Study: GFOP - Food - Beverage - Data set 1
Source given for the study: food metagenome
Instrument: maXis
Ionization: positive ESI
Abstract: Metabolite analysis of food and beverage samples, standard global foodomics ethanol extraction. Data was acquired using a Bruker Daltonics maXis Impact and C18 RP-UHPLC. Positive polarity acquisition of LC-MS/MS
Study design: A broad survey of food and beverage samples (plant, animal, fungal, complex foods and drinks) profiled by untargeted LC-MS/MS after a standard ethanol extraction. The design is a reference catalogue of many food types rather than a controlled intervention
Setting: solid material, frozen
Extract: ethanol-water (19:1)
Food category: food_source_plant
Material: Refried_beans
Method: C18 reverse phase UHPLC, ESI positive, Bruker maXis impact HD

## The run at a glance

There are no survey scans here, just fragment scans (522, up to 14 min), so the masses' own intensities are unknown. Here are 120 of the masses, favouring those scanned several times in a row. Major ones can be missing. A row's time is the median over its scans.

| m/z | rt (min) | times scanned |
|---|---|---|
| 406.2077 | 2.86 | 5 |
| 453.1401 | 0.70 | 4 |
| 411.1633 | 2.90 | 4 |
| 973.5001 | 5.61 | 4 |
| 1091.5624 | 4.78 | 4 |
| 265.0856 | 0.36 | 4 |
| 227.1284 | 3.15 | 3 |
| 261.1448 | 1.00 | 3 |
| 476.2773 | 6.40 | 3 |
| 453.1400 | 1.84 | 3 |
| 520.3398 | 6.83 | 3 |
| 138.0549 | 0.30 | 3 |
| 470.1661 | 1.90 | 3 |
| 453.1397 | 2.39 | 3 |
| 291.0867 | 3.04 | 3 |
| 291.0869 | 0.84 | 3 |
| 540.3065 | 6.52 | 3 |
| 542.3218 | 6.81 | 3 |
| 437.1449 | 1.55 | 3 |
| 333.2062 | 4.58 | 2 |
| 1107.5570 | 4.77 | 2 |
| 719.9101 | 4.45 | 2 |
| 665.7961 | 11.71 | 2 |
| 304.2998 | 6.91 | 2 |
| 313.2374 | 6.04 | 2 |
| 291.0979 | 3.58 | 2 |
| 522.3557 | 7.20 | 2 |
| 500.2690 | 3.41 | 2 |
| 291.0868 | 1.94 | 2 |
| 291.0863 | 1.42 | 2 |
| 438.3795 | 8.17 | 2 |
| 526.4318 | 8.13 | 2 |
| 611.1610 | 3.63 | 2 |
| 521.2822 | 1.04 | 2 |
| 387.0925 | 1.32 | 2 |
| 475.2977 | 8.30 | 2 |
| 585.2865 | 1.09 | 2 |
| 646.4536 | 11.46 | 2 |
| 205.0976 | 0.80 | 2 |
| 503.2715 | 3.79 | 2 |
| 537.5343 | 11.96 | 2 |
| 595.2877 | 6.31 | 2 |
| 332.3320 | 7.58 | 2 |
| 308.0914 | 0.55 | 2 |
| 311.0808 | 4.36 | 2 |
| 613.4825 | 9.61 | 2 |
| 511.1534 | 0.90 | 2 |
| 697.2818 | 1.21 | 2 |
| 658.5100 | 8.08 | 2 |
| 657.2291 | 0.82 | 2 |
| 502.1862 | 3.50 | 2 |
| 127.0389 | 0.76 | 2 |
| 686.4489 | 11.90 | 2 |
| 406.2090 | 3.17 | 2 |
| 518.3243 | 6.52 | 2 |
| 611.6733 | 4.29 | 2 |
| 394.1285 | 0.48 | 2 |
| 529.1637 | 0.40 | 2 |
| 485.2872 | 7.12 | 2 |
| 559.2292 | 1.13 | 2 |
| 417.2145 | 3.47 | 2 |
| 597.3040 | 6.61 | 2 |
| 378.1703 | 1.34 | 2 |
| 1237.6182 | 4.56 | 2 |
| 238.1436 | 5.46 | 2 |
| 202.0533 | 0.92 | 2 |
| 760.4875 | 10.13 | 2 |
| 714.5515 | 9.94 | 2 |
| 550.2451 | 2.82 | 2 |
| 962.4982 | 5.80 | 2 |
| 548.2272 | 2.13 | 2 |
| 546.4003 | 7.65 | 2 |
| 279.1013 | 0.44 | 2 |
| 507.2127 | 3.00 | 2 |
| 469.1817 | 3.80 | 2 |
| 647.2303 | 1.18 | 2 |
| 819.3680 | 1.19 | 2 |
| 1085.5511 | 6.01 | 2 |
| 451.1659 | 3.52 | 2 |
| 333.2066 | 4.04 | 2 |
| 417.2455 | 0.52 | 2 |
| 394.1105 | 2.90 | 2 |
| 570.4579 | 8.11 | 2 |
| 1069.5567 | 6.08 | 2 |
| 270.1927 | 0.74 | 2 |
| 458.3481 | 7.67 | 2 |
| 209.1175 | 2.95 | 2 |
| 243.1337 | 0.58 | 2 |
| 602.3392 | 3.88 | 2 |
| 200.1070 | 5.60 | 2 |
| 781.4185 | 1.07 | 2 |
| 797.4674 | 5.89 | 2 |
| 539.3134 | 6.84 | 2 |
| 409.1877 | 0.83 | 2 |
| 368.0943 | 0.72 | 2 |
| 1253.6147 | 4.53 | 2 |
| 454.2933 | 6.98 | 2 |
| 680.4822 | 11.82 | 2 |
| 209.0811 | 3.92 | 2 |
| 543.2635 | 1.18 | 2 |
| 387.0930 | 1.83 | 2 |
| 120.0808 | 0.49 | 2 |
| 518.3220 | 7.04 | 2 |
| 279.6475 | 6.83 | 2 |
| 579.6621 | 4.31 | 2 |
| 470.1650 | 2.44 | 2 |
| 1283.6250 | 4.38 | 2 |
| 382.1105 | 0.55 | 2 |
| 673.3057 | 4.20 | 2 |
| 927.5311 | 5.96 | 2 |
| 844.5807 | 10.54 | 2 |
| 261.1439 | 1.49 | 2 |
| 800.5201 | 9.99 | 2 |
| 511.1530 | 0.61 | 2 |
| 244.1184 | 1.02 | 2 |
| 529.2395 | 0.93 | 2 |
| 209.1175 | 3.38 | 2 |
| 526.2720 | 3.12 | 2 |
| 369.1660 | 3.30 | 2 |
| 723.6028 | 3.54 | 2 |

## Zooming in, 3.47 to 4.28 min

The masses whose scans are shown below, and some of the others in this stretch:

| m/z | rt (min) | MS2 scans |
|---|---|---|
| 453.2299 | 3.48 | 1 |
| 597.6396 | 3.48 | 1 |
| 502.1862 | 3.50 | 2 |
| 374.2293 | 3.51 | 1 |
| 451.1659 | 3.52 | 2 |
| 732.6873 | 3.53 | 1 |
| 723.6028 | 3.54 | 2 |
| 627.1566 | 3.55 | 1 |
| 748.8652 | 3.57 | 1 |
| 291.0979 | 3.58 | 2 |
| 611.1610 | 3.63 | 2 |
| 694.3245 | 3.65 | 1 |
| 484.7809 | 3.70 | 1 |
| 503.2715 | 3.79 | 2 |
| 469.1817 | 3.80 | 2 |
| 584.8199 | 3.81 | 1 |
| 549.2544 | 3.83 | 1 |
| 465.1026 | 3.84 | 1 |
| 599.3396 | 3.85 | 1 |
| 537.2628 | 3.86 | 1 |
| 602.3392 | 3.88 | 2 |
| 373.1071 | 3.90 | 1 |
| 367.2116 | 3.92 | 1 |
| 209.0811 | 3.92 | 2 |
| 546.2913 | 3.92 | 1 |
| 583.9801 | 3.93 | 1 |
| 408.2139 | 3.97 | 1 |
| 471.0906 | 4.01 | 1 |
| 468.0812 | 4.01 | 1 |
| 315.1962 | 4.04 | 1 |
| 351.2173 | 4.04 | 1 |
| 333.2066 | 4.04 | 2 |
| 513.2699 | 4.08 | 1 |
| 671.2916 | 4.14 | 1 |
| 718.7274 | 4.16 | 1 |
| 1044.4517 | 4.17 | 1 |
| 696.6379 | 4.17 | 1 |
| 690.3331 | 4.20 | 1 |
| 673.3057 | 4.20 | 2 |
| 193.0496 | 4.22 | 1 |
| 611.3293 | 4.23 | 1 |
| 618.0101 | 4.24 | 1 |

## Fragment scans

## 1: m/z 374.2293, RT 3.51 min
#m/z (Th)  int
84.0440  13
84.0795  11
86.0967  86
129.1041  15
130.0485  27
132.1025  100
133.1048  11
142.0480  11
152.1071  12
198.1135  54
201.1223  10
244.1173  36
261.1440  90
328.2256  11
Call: Ion C17H32N3O6+, likely [M+H]+ of C17H31N3O6; structure open. Confidence 0.95.
Candidates for C17H31N3O6 [M+H]+, with the chance of each: 0.09 CC(C)CC(N)C(=O)NC(CCC(=O)NC(CC(C)C)C(=O)O)C(=O)O (in silico); 0.03 CCC(C)C(N)C(=O)NC(CCC(=O)NC(CC(C)C)C(=O)O)C(=O)O (in silico); 0.88 not listed
Assigned peaks: 261.1440 = C11H21N2O5+; 244.1173 = C11H18NO5+; 198.1135 = C10H16NO3+; 152.1071 = C9H14NO+; 132.1025 = C6H14NO2+; 86.0967 = C5H12N+; 84.0440 = C4H6NO+

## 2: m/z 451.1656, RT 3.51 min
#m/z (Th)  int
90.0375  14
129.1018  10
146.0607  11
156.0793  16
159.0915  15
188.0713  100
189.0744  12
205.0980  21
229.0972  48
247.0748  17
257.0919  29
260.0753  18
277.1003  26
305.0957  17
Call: Small ions: 159.0915 C10H11N2+. Ranked ion formulas (unconfirmed): C20H27N4O6S+, score 0.21. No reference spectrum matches.

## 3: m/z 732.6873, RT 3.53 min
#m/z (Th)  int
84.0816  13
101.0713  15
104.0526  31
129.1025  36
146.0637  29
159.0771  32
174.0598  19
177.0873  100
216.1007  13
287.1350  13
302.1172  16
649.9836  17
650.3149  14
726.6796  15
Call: Small ions: 129.1025 C6H13N2O+, 101.0713 C4H9N2O+. No formula scored well. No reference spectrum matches.

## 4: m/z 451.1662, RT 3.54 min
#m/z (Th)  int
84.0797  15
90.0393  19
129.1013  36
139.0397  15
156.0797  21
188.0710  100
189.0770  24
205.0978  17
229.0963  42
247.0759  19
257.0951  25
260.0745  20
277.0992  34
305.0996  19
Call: Small ions: 139.0397 C7H7O3+. No formula scored well. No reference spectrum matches.

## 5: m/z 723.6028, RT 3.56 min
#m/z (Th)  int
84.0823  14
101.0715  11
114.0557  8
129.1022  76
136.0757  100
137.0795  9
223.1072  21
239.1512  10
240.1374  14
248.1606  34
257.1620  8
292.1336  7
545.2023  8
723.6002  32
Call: Small ions: 136.0757 C8H10NO+, 129.1022 C6H13N2O+, 114.0557 C5H8NO2+, 101.0715 C4H9N2O+. No formula scored well. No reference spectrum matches.

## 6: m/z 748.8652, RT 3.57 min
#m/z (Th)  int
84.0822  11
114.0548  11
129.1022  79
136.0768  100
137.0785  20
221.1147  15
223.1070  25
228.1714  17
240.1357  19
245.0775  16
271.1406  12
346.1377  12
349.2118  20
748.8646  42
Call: Small ions: 129.1022 C6H13N2O+, 114.0548 C5H8NO2+. No formula scored well. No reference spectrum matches.

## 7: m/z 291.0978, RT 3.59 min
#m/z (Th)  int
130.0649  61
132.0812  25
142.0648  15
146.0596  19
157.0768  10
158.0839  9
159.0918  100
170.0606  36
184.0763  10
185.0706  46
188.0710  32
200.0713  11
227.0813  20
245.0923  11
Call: Tentatively Malonyltryptophan, O=C(O)CC(=O)NC(Cc1c[nH]c2ccccc12)C(=O)O (C14H14N2O5, [M+H]+). Confidence 0.67. Class: Carboxylic acids and derivatives.
Candidates for C14H14N2O5 [M+H]+, with the chance of each: 0.67 Malonyltryptophan, O=C(O)CC(=O)NC(Cc1c[nH]c2ccccc12)C(=O)O; 0.33 not listed
Assigned peaks: 245.0923 = C13H13N2O3+ loss of CH2O2; 227.0813 = C13H11N2O2+ loss of CH2O2 + H2O; 200.0713 = C12H10NO2+ loss of C2H5NO3; 188.0710 = C11H10NO2+; 185.0706 = C11H9N2O+; 184.0763 = C12H10NO+; 170.0606 = C11H8NO+; 159.0918 = C10H11N2+; 157.0768 = C10H9N2+; 146.0596 = C9H8NO+; 142.0648 = C10H8N+; 132.0812 = C9H10N+; 130.0649 = C9H8N+

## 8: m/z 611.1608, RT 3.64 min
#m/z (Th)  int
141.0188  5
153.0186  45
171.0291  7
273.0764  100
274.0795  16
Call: Ion formula C27H31O16+; adduct and structure open. Confidence 0.99.
Assigned peaks: 273.0764 = C15H13O5+; 171.0291 = C7H7O5+; 153.0186 = C7H5O4+; 141.0188 = C6H5O4+

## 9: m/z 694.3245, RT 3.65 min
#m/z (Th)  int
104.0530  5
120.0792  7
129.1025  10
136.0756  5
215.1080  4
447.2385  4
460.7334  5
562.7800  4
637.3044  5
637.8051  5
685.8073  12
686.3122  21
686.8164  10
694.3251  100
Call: Small ions: 136.0756 C8H10NO+, 129.1025 C6H13N2O+. No formula scored well. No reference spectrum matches.

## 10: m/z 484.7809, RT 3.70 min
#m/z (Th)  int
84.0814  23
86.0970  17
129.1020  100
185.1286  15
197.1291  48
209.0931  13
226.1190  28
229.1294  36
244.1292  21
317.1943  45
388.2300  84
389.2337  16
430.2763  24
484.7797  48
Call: Small ions: 129.1020 C6H13N2O+, 86.0970 C5H12N+, 84.0814 C5H10N+. No formula scored well. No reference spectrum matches.

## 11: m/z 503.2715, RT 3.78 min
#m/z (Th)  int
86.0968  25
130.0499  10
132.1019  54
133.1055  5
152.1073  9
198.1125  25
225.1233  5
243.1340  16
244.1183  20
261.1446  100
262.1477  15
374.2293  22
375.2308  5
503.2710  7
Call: Ion C22H39N4O9+, likely [M+H]+ of C22H38N4O9; structure open. Confidence 0.99. Class: Carboxylic acids and derivatives.
Candidates for C22H38N4O9 [M+H]+, with the chance of each: 0.12 CC(C)CC(NC(=O)CCC(NC(=O)C(CC(C)C)NC(=O)CCC(N)C(=O)O)C(=O)O)C(=O)O (in silico); 0.88 not listed
Assigned peaks: 503.2710 = C22H39N4O9+ (precursor); 374.2293 = C17H32N3O6+; 261.1446 = C11H21N2O5+; 244.1183 = C11H18NO5+; 243.1340 = C11H19N2O4+; 225.1233 = C11H17N2O3+; 198.1125 = C10H16NO3+; 152.1073 = C9H14NO+; 132.1019 = C6H14NO2+; 130.0499 = C5H8NO3+; 86.0968 = C5H12N+

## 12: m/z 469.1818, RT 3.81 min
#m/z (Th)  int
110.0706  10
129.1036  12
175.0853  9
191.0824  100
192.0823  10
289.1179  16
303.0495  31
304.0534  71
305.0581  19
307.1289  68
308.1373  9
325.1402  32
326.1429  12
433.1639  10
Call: Ion formula probably C21H29N2O10+. A better scan would help confirm this. Confidence 0.83.
Assigned peaks: 325.1402 = C15H21N2O6+; 307.1289 = C15H19N2O5+; 304.0534 = C10H12N2O9+•; 289.1179 = C15H17N2O4+; 191.0824 = C10H11N2O2+

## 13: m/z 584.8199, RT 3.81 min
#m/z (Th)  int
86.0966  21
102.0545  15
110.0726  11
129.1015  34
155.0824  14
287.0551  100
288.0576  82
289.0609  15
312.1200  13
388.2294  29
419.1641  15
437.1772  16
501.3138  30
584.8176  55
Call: Small ions: 102.0545 C4H8NO2+, 86.0966 C5H12N+. No formula scored well. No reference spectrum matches.

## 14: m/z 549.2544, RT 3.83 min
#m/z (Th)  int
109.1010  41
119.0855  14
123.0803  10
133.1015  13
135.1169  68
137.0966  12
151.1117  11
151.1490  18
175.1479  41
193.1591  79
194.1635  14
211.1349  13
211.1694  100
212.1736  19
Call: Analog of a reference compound (CC1=CC(=O)CC(C)(C)C1CCC(C)OC1OC(COC2OCC(O)C(O)C2O)C(O)C(O)C1O); mass difference +43.9898, +CO2. Formula C25H40O13, [M+H]+. Suggests a carboxyl group added. Treat the relationship as a lead only.
Assigned peaks: 211.1694 = C13H23O2+; 193.1591 = C13H21O+; 175.1479 = C13H19+; 151.1490 = C11H19+; 151.1117 = C10H15O+; 137.0966 = C9H13O+; 135.1169 = C10H15+; 133.1015 = C10H13+; 123.0803 = C8H11O+; 119.0855 = C9H11+; 109.1010 = C8H13+

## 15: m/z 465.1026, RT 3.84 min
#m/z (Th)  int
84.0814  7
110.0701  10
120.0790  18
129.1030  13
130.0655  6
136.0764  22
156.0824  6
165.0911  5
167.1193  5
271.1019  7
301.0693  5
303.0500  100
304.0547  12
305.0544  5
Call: Neutral losses: C6H10O5 to 303.0500. Small ions: 130.0655 C9H8N+, 84.0814 C5H10N+. No formula scored well. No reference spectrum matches.

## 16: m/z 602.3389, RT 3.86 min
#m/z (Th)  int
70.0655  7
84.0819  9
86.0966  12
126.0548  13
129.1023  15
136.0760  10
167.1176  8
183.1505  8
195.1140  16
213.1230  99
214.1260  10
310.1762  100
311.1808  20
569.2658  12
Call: Ion formula probably C27H48N5O10+. A better scan would help confirm this. Confidence 0.62.
Assigned peaks: 310.1762 = C15H24N3O4+; 213.1230 = C10H17N2O3+; 167.1176 = C9H15N2O+; 136.0760 = C8H10NO+; 129.1023 = C6H13N2O+; 126.0548 = C6H8NO2+; 86.0966 = C5H12N+; 70.0655 = C4H8N+

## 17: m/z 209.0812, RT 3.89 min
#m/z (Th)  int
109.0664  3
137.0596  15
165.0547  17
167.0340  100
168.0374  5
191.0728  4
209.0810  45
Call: Ion C11H13O4+, likely [M+H]+ of C11H12O4; structure open. Confidence 0.79.
Candidates for C11H12O4 [M+H]+, with the chance of each: 0.21 5-hydroxy-7-methoxy-2-methyl-2,3-dihydrochromen-4-one, COc1cc(O)c2c(c1)OC(C)CC2=O; 0.79 not listed
Assigned peaks: 209.0810 = C11H13O4+ (precursor); 167.0340 = C8H7O4+ loss of C3H6; 165.0547 = C9H9O3+ loss of C2H4O; 137.0596 = C8H9O2+ loss of C3H4O2

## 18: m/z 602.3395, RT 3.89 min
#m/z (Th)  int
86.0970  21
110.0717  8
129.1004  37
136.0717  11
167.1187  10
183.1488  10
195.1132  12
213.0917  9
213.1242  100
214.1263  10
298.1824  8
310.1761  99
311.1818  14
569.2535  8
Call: Ion formula probably C27H48N5O10+. A better scan would help confirm this. Confidence 0.72.
Assigned peaks: 310.1761 = C15H24N3O4+; 213.1242 = C10H17N2O3+; 213.0917 = C14H13O2+; 195.1132 = C10H15N2O2+; 183.1488 = C10H19N2O+; 167.1187 = C9H15N2O+; 136.0717 = C3H10N3O3+; 110.0717 = C5H8N3+; 86.0970 = C5H12N+

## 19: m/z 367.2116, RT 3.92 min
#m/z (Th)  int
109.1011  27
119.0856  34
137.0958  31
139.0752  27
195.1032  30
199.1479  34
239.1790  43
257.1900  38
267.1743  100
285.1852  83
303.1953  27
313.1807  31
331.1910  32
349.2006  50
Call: Ion formula C20H31O6+; adduct and structure open. Confidence 1.00.
Assigned peaks: 349.2006 = C20H29O5+ loss of H2O; 331.1910 = C20H27O4+ loss of 2 H2O; 313.1807 = C20H25O3+ loss of 3 H2O; 303.1953 = C19H27O3+ loss of CH2O2 + H2O; 285.1852 = C19H25O2+; 267.1743 = C19H23O+; 257.1900 = C18H25O+; 239.1790 = C18H23+; 199.1479 = C15H19+; 139.0752 = C8H11O2+; 137.0958 = C9H13O+; 119.0856 = C9H11+; 109.1011 = C8H13+

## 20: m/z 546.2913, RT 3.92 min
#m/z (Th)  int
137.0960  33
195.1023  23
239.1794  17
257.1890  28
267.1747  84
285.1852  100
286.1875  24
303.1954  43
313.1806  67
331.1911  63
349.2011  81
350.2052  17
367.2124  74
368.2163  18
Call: Ion C26H44NO11+, likely [M+NH4]+ of C26H40O11; structure open. Confidence 0.96.
Assigned peaks: 367.2124 = C20H31O6+; 349.2011 = C20H29O5+; 303.1954 = C19H27O3+; 285.1852 = C19H25O2+; 267.1747 = C19H23O+; 239.1794 = C18H23+; 195.1023 = C11H15O3+; 137.0960 = C9H13O+

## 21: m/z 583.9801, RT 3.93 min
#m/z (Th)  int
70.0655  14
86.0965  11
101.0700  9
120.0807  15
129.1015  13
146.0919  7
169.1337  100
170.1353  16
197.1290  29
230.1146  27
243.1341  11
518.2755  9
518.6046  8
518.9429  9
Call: Small ions: 169.1337 C9H17N2O+, 146.0919 C5H12N3O2+, 120.0807 C8H10N+, 86.0965 C5H12N+, 70.0655 C4H8N+. No formula scored well. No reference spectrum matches.

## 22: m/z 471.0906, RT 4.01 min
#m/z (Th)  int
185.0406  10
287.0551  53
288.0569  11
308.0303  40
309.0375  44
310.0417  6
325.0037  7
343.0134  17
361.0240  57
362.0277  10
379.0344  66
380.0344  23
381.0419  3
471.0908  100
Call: Ion formula C21H20NaO11+; adduct and structure open.

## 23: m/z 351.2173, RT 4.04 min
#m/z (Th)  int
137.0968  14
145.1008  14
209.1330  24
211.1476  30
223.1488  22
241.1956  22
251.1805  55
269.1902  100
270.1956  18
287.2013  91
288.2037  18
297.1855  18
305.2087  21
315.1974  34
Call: Ion formula C20H31O5+; adduct and structure open. Confidence 1.00.
Assigned peaks: 297.1855 = C20H25O2+ loss of 3 H2O; 287.2013 = C19H27O2+ loss of CH2O2 + H2O; 269.1902 = C19H25O+; 251.1805 = C19H23+; 241.1956 = C18H25+; 223.1488 = C17H19+; 145.1008 = C11H13+; 137.0968 = C9H13O+

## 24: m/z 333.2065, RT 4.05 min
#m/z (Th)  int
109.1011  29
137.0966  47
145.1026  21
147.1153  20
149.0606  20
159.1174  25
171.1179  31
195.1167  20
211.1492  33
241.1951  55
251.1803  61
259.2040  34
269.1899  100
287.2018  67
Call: Ion formula C20H29O4+; adduct and structure open. Confidence 1.00.
Assigned peaks: 287.2018 = C19H27O2+ loss of CH2O2; 269.1899 = C19H25O+ loss of CH2O2 + H2O; 251.1803 = C19H23+; 241.1951 = C18H25+ loss of C2H4O4; 171.1179 = C13H15+; 159.1174 = C12H15+; 149.0606 = C9H9O2+; 137.0966 = C9H13O+; 109.1011 = C8H13+

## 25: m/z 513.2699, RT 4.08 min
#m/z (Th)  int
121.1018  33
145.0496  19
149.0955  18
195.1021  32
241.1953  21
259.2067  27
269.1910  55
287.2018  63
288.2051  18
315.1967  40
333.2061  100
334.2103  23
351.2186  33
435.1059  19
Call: Neutral losses: C6H12O6 to 333.2061. Small ions: 145.0496 C6H9O4+, 121.1018 C9H13+. No formula scored well. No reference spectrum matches.

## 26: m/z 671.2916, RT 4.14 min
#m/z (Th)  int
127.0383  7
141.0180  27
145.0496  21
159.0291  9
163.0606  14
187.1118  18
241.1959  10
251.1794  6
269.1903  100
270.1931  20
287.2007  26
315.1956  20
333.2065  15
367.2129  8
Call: Ion C32H47O15+, likely [M+H]+ of C32H46O15; structure open. Confidence 0.87.
Assigned peaks: 367.2129 = C20H31O6+; 333.2065 = C20H29O4+; 315.1956 = C20H27O3+; 287.2007 = C19H27O2+; 269.1903 = C19H25O+; 251.1794 = C19H23+; 241.1959 = C18H25+; 187.1118 = C13H15O+; 163.0606 = C6H11O5+; 159.0291 = C6H7O5+; 145.0496 = C6H9O4+; 141.0180 = C6H5O4+; 127.0383 = C6H7O3+

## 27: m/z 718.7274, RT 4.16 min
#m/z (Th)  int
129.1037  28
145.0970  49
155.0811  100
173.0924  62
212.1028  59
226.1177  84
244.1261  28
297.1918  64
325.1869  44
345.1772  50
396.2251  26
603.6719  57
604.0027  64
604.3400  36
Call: Small ions: 173.0924 C7H13N2O3+, 145.0970 C6H13N2O2+. No formula scored well. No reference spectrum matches.

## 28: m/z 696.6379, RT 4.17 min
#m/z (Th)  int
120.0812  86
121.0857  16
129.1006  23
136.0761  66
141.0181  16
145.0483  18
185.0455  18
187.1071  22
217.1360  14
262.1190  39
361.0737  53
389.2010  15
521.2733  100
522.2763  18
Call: Small ions: 136.0761 C8H10NO+, 120.0812 C8H10N+. No formula scored well. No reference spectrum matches.

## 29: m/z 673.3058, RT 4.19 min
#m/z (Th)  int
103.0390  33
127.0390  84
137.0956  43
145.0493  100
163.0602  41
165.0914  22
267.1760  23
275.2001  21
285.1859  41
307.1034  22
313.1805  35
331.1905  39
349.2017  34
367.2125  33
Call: Ion C32H49O15+, likely [M+H]+ of C32H48O15; structure open. Confidence 0.81.
Assigned peaks: 367.2125 = C20H31O6+; 349.2017 = C20H29O5+; 331.1905 = C20H27O4+; 313.1805 = C20H25O3+; 307.1034 = C12H19O9+; 285.1859 = C19H25O2+; 275.2001 = C18H27O2+; 165.0914 = C10H13O2+; 163.0602 = C6H11O5+; 145.0493 = C6H9O4+; 137.0956 = C9H13O+; 127.0390 = C6H7O3+; 103.0390 = C4H7O3+

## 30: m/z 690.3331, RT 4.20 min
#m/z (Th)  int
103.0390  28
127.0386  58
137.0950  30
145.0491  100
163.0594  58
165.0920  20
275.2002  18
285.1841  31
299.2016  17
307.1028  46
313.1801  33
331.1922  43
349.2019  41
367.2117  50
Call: Appears at about the same time as scan 29, and together they fit one molecule, C32H48O15, as [M+H]+ there and [M+NH4]+ here. So this ion is probably C32H52NO15+.
Assigned peaks: 367.2117 = C20H31O6+; 349.2019 = C20H29O5+; 331.1922 = C23H25NO+•; 313.1801 = C20H25O3+; 307.1028 = C12H19O9+; 299.2016 = C20H27O2+; 285.1841 = C19H25O2+; 275.2002 = C18H27O2+; 165.0920 = C10H13O2+; 163.0594 = C6H11O5+; 145.0491 = C6H9O4+; 127.0386 = C6H7O3+; 103.0390 = C4H7O3+

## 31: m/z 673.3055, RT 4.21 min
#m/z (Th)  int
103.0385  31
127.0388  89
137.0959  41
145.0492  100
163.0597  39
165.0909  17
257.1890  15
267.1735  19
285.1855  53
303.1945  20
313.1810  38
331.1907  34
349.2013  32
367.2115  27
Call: Ion C32H49O15+, likely [M+H]+ of C32H48O15; structure open. Confidence 0.80.
Assigned peaks: 367.2115 = C20H31O6+; 349.2013 = C20H29O5+; 331.1907 = C20H27O4+; 313.1810 = C20H25O3+; 303.1945 = C19H27O3+; 285.1855 = C19H25O2+; 267.1735 = C19H23O+; 257.1890 = C18H25O+; 165.0909 = C10H13O2+; 163.0597 = C6H11O5+; 145.0492 = C6H9O4+; 137.0959 = C9H13O+; 127.0388 = C6H7O3+; 103.0385 = C4H7O3+

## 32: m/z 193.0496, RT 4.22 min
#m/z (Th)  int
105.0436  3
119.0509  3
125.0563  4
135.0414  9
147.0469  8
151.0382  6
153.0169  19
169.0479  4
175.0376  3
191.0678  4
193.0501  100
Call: Ion formula C10H9O4+; adduct and structure open. A better scan would help confirm this.

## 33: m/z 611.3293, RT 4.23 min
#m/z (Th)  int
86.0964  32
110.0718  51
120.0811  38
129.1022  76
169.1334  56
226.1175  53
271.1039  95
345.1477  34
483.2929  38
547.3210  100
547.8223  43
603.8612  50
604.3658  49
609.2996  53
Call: Small ions: 169.1334 C9H17N2O+, 129.1022 C6H13N2O+, 120.0811 C8H10N+, 86.0964 C5H12N+. No formula scored well. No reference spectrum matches.

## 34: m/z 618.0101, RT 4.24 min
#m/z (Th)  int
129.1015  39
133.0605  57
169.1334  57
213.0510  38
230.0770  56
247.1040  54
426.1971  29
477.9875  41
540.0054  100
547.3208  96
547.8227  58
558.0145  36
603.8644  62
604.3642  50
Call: Small ions: 169.1334 C9H17N2O+. No formula scored well. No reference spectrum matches.

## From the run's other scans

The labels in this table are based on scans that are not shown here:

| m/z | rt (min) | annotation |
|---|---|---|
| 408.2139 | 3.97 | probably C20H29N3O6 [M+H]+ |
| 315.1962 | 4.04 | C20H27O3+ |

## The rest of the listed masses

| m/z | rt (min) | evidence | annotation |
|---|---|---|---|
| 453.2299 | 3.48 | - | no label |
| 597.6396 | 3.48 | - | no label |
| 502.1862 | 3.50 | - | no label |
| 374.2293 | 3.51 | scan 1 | probably C17H31N3O6 [M+H]+ |
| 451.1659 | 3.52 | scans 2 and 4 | no label |
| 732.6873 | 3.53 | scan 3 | no label |
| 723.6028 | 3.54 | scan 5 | no label |
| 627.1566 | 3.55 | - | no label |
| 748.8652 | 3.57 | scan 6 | no label |
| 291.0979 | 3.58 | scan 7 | tentatively Malonyltryptophan, C14H14N2O5 [M+H]+ |
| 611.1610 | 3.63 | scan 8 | C27H31O16+ |
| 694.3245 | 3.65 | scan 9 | no label |
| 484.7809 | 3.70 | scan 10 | no label |
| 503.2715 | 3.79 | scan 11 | probably C22H38N4O9 [M+H]+ |
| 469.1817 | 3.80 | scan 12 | tentatively C21H29N2O10+ |
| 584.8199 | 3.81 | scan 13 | no label |
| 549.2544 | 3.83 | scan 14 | probably C25H40O13 [M+H]+ |
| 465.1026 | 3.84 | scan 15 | no label |
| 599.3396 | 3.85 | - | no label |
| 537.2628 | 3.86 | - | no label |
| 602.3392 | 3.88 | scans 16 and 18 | tentatively C27H48N5O10+ |
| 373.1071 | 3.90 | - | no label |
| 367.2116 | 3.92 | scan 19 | C20H31O6+ |
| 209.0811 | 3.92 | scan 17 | probably C11H12O4 [M+H]+ |
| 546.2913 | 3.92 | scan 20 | probably C26H40O11 [M+NH4]+ |
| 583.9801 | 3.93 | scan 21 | no label |
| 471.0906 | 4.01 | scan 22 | probably C21H20NaO11+ |
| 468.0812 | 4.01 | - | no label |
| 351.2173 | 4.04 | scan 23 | C20H31O5+ |
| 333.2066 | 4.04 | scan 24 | C20H29O4+ |
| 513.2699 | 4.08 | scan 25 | no label |
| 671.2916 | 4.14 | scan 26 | probably C32H46O15 [M+H]+ |
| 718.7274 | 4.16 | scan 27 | no label |
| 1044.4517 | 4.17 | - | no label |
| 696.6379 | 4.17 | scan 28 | no label |
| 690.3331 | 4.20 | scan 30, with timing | probably [M+NH4]+ of the molecule that gives 673.3057 (C32H48O15) |
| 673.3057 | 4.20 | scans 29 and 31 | probably C32H48O15 [M+H]+ |
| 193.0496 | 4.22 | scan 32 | probably C10H9O4+ |
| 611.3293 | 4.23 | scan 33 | no label |
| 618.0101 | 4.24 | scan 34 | no label |

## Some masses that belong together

- At 4.20 min, 2 masses probably come from one molecule, C32H48O15: 673.3057 [M+H]+ and 690.3331 [M+NH4]+.